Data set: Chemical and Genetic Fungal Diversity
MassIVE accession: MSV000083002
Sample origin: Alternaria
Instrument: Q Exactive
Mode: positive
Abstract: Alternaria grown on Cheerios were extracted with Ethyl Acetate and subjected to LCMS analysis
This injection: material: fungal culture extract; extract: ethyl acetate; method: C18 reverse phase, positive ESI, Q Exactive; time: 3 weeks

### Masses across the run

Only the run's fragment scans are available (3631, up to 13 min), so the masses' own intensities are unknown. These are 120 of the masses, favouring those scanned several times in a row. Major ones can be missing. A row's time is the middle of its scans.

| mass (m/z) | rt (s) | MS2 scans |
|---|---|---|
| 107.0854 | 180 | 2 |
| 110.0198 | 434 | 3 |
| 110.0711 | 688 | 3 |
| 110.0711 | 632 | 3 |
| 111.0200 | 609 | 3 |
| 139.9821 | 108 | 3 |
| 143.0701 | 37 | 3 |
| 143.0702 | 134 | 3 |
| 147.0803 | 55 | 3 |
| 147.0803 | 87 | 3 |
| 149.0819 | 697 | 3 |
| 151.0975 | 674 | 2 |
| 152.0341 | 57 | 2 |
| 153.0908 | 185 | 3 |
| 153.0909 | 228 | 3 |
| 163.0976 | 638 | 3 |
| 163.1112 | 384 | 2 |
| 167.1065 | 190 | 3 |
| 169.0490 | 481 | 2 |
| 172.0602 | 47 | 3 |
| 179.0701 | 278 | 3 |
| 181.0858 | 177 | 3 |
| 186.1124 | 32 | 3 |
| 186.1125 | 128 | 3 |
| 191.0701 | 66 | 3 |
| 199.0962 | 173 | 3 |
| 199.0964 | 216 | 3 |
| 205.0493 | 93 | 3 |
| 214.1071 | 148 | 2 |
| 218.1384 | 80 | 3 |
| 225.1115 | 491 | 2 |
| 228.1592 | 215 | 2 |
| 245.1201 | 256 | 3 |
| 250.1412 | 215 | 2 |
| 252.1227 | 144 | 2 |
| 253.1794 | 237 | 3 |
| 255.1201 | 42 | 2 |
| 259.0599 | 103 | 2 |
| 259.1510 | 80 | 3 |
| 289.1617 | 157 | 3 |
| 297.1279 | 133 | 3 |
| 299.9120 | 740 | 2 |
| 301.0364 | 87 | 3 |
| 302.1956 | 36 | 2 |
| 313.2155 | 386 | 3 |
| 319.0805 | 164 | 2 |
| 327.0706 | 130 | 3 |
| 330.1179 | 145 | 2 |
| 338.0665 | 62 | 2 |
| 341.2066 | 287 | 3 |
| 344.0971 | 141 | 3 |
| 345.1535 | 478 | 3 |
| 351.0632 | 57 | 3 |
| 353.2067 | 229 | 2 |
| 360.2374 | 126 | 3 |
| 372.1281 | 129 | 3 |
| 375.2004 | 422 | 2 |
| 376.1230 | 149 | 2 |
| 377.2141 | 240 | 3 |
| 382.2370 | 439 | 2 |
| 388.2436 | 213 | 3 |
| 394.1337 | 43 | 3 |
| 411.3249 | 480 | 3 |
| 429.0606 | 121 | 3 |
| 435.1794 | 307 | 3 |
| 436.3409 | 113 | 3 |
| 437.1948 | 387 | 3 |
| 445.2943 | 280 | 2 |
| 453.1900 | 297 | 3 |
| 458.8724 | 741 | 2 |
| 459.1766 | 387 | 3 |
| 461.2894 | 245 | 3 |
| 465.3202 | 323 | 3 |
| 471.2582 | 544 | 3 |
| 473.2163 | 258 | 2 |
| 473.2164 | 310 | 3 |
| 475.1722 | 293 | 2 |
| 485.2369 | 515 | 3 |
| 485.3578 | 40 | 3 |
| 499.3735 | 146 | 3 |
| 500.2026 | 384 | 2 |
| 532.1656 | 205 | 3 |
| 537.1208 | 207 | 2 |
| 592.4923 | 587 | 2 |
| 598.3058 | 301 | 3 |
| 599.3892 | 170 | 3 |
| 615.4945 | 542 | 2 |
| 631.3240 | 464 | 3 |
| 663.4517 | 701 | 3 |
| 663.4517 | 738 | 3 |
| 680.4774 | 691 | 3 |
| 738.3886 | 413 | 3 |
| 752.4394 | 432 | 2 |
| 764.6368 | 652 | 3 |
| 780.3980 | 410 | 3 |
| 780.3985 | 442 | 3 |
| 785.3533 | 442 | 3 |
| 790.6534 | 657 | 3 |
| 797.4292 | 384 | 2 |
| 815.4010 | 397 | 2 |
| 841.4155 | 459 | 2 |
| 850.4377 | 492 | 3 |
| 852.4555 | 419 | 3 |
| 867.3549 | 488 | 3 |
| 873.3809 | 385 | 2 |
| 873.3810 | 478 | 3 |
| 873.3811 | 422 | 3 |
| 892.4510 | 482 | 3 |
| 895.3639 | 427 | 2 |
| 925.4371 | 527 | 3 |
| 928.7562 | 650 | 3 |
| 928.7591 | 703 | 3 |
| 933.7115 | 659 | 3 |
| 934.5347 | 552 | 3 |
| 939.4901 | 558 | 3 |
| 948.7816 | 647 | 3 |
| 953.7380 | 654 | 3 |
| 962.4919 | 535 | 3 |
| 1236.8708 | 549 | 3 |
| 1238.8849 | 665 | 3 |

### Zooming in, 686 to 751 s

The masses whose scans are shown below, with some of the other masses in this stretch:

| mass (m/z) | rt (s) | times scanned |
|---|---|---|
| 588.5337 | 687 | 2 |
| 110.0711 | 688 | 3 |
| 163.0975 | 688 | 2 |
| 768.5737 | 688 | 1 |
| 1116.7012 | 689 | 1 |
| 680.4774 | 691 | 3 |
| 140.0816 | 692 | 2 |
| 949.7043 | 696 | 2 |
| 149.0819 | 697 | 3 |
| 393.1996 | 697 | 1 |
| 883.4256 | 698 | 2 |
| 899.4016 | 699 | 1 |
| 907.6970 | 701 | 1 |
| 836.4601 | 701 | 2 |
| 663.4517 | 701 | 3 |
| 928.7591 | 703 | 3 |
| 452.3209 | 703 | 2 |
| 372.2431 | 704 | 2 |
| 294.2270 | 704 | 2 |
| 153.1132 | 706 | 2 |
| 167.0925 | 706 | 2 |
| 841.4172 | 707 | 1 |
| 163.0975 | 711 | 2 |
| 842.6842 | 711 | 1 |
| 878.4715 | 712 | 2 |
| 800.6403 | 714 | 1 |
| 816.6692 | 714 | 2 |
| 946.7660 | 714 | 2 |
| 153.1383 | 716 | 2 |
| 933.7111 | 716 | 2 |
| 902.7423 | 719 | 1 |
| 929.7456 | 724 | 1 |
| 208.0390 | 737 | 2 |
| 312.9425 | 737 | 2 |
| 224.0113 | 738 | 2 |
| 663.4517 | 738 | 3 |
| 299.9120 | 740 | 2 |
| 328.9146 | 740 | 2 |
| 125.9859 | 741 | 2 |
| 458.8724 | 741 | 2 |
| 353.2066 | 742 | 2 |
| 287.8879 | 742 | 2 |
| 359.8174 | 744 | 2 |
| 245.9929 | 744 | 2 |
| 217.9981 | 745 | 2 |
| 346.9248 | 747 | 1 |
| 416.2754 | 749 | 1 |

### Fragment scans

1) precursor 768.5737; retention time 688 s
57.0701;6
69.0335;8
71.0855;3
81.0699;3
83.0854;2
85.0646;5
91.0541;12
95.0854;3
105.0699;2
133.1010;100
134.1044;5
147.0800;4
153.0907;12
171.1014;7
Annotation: Likely formula C47H74O7 ([M+NH4]+, ion C47H78NO7+). Estimated probability 0.80.
Structure candidates for C47H74O7 [M+NH4]+, most likely first:
- CCCCCCCCCCCCCCCCCC(=O)OCC(O)C1OC(c2ccc(CCC)cc2)OC2C(CCC)OC(c3ccc(CCC)cc3)OC12 (in silico): 8%
- CCCCCCCCCCCCCCCCCC(=O)OC(CO)C1OC(c2ccc(CCC)cc2)OC2C(CCC)OC(c3ccc(CCC)cc3)OC12 (in silico): 5%
- not listed: 87%
Annotated peaks:
- 171.1014 C9H15O3+
- 153.0907 C9H13O2+
- 133.1010 C10H13+
- 91.0541 C7H7+
- 85.0646 C5H9O+
- 69.0335 C4H5O+
- 57.0701 C4H9+

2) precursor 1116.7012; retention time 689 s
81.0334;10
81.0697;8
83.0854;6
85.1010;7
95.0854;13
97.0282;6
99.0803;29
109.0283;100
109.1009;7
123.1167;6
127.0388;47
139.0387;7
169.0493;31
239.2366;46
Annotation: Fragments with one fitting formula: 169.0493 C8H9O4+, 139.0387 C7H7O3+, 127.0388 C6H7O3+, 123.1167 C9H15+, 109.1009 C8H13+, 109.0283 C6H5O2+, 99.0803 C6H11O+, 97.0282 C5H5O2+, 95.0854 C7H11+, 85.1010 C6H13+, 83.0854 C6H11+, 81.0697 C6H9+, 81.0334 C5H5O+.

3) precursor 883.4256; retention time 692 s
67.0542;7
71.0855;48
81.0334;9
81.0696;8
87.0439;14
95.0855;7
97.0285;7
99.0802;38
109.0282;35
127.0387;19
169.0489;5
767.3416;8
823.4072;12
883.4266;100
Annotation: Likely formula C42H68O18 ([M+Na]+, ion C42H68NaO18+). Estimated probability 0.76.
Annotated peaks:
- 883.4266 C42H68NaO18+ (precursor)
- 823.4072 C40H64NaO16+ (C2H4O2 lost)
- 169.0489 C8H9O4+
- 127.0387 C6H7O3+
- 109.0282 C6H5O2+
- 99.0802 C6H11O+
- 97.0285 C5H5O2+
- 95.0855 C7H11+
- 87.0439 C4H7O2+
- 81.0696 C6H9+
- 81.0334 C5H5O+
- 71.0855 C5H11+
- 67.0542 C5H7+

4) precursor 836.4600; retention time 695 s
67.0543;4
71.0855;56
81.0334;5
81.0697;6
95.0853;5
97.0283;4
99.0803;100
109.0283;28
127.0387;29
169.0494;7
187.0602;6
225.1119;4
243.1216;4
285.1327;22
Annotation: Fragments with one fitting formula: 169.0494 C8H9O4+, 127.0387 C6H7O3+, 109.0283 C6H5O2+, 99.0803 C6H11O+, 81.0697 C6H9+, 71.0855 C5H11+.

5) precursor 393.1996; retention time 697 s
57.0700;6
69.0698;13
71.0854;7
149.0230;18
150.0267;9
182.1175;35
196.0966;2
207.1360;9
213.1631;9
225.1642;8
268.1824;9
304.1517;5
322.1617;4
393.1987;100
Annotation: Fragments with one fitting formula: 71.0854 C5H11+, 69.0698 C5H9+, 57.0700 C4H9+.

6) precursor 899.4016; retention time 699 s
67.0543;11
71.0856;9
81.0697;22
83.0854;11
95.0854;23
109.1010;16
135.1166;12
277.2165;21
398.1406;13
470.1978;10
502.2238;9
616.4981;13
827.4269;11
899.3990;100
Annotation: Likely formula C42H68O18 ([M+K]+, ion C42H68KO18+). Another ion of the same compound would help confirm this. Estimated probability 0.73.
Annotated peaks:
- 899.3990 C42H68KO18+ (precursor)
- 277.2165 C18H29O2+
- 135.1166 C10H15+
- 109.1010 C8H13+
- 95.0854 C7H11+
- 83.0854 C6H11+
- 81.0697 C6H9+
- 71.0856 C5H11+
- 67.0543 C5H7+

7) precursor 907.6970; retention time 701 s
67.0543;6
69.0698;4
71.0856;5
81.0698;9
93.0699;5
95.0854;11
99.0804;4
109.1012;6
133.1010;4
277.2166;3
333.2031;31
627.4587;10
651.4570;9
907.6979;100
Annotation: Best ion formula, uncertain: C55H96NaO8+.
Annotated peaks:
- 907.6979 C55H96NaO8+ (precursor)
- 651.4570 C39H64NaO6+
- 333.2031 C18H30NaO4+
- 277.2166 C18H29O2+
- 133.1010 C10H13+
- 109.1012 C8H13+
- 99.0804 C6H11O+
- 95.0854 C7H11+
- 93.0699 C7H9+
- 81.0698 C6H9+
- 71.0856 C5H11+
- 69.0698 C5H9+
- 67.0543 C5H7+

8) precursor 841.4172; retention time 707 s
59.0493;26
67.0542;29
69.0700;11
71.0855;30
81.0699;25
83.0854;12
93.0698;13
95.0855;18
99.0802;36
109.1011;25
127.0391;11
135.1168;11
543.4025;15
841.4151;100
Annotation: Fragments with one fitting formula: 135.1168 C10H15+, 127.0391 C6H7O3+, 109.1011 C8H13+, 99.0802 C6H11O+, 95.0855 C7H11+, 93.0698 C7H9+, 83.0854 C6H11+, 81.0699 C6H9+, 71.0855 C5H11+, 69.0700 C5H9+, 67.0542 C5H7+, 59.0493 C3H7O+.

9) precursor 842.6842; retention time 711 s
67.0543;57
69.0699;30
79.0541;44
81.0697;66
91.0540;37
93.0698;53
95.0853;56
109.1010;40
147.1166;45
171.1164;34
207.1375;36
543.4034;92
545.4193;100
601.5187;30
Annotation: Likely formula C52H88O7 ([M+NH4]+, ion C52H92NO7+). Estimated probability 0.76.
Annotated peaks:
- 601.5187 C39H69O4+
- 545.4193 C34H57O5+
- 543.4034 C34H55O5+
- 207.1375 C13H19O2+
- 171.1164 C13H15+
- 147.1166 C11H15+
- 109.1010 C8H13+
- 95.0853 C7H11+
- 93.0698 C7H9+
- 91.0540 C7H7+
- 81.0697 C6H9+
- 79.0541 C6H7+
- 69.0699 C5H9+
- 67.0543 C5H7+

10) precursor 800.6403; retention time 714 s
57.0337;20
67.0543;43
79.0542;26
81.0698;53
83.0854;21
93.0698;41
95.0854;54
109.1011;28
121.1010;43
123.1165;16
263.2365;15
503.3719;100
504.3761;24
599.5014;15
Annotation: Fragments with one fitting formula: 123.1165 C9H15+, 121.1010 C9H13+, 109.1011 C8H13+, 95.0854 C7H11+, 93.0698 C7H9+, 83.0854 C6H11+, 81.0698 C6H9+, 79.0542 C6H7+, 67.0543 C5H7+, 57.0337 C3H5O+.

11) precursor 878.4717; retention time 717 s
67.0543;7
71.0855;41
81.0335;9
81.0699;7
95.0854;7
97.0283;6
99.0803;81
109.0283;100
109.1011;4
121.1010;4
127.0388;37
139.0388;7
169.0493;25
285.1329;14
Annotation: Likely formula C42H68O18 ([M+NH4]+, ion C42H72NO18+). Estimated probability 0.82.
Annotated peaks:
- 285.1329 C14H21O6+
- 169.0493 C8H9O4+
- 139.0388 C7H7O3+
- 127.0388 C6H7O3+
- 109.0283 C6H5O2+
- 99.0803 C6H11O+
- 97.0283 C5H5O2+
- 95.0854 C7H11+
- 81.0699 C6H9+
- 81.0335 C5H5O+
- 71.0855 C5H11+
- 67.0543 C5H7+

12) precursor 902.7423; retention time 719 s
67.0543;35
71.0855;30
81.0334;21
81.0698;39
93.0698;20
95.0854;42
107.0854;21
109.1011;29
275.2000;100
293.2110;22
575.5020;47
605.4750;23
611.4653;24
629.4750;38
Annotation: Best ion formula, uncertain: C53H101NNaO8+. Another ion of the same compound would help confirm this. Estimated probability 0.69.
Annotated peaks:
- 629.4750 C37H66NaO6+
- 293.2110 C18H29O3+
- 275.2000 C18H27O2+
- 109.1011 C8H13+
- 107.0854 C8H11+
- 95.0854 C7H11+
- 93.0698 C7H9+
- 81.0698 C6H9+
- 81.0334 C5H5O+
- 71.0855 C5H11+
- 67.0543 C5H7+

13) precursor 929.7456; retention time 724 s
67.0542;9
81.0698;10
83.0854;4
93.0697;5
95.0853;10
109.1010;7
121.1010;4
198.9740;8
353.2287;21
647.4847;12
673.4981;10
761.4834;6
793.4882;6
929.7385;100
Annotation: Best ion formula, uncertain: C57H101O9+. Another ion of the same compound would help confirm this. Estimated probability 0.60.
Annotated peaks:
- 929.7385 C57H101O9+ (precursor)
- 121.1010 C9H13+
- 109.1010 C8H13+
- 95.0853 C7H11+
- 93.0697 C7H9+
- 83.0854 C6H11+
- 81.0698 C6H9+
- 67.0542 C5H7+

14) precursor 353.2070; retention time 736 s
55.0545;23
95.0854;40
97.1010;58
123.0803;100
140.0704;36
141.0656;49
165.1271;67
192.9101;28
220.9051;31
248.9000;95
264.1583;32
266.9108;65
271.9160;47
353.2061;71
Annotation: Best ion formula, uncertain: C18H29N2O5+. A better scan would help confirm this. Estimated probability 0.85.
Annotated peaks:
- 353.2061 C18H29N2O5+ (precursor)
- 264.1583 C15H22NO3+ (C3H7NO2 lost)
- 165.1271 C11H17O+ (C7H12N2O4 lost)
- 141.0656 C6H9N2O2+
- 140.0704 C7H10NO2+
- 123.0803 C8H11O+
- 97.1010 C7H13+
- 95.0854 C7H11+
- 55.0545 C4H7+

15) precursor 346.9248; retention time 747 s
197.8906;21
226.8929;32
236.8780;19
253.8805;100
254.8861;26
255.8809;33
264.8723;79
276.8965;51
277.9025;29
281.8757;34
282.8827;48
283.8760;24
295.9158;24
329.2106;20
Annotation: Reads as inorganic or metal-containing ion. Estimated probability 0.80.

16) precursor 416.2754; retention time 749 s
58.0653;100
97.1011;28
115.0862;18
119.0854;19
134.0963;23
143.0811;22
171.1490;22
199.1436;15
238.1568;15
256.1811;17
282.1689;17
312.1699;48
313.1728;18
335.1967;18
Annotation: Fragments with one fitting formula: 171.1490 C9H19N2O+, 143.0811 C6H11N2O2+, 134.0963 C9H12N+, 119.0854 C9H11+, 115.0862 C5H11N2O+, 97.1011 C7H13+, 58.0653 C3H8N+.

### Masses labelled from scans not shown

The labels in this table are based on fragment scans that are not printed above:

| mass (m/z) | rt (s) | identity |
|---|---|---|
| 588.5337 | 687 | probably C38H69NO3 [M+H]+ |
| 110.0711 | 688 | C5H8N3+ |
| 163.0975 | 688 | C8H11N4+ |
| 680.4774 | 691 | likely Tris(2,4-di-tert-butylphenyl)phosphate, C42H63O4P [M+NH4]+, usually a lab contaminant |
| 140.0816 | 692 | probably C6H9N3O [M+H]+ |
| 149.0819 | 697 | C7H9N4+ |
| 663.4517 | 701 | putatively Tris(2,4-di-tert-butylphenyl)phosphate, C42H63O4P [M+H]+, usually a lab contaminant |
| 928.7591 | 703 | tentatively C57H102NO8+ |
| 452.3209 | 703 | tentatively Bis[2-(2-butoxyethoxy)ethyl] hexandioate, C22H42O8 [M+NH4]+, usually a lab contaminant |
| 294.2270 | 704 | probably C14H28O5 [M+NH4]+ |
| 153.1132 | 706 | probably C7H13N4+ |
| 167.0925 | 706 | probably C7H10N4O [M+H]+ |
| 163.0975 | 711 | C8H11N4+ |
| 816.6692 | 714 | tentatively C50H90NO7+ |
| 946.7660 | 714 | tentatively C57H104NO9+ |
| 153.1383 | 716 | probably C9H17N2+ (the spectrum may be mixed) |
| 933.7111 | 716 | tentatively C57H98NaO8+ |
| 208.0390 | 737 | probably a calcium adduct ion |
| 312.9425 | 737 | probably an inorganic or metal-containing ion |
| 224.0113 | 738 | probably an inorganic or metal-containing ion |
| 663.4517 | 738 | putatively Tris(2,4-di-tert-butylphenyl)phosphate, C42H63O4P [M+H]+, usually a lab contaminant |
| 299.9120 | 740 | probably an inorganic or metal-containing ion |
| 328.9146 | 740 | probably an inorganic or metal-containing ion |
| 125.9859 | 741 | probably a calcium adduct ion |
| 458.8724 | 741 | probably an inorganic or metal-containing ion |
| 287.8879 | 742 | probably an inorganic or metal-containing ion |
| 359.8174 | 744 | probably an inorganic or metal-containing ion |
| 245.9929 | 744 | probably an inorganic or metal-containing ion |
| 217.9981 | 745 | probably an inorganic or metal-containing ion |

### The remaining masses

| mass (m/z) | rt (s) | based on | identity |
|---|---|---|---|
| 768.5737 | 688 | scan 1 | probably C47H74O7 [M+NH4]+ |
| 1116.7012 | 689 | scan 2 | unknown |
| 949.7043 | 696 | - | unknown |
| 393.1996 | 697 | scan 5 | unknown |
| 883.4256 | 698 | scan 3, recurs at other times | probably C42H68O18 [M+Na]+ (perhaps background, or a peak's tail) |
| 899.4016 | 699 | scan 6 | probably C42H68O18 [M+K]+ |
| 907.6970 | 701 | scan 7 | tentatively C55H96NaO8+ |
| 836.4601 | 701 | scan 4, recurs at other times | unknown (perhaps background, or a peak's tail) |
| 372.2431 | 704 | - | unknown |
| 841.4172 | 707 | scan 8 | unknown |
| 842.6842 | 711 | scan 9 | probably C52H88O7 [M+NH4]+ |
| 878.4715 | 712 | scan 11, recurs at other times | probably C42H68O18 [M+NH4]+ (perhaps background, or a peak's tail) |
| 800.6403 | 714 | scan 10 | unknown |
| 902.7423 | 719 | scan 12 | tentatively C53H101NNaO8+ |
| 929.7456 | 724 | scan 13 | tentatively C57H101O9+ |
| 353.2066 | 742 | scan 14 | tentatively C18H29N2O5+ |
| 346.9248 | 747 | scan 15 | probably an inorganic or metal-containing ion |
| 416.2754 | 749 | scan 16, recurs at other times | unknown (perhaps background, or a peak's tail) |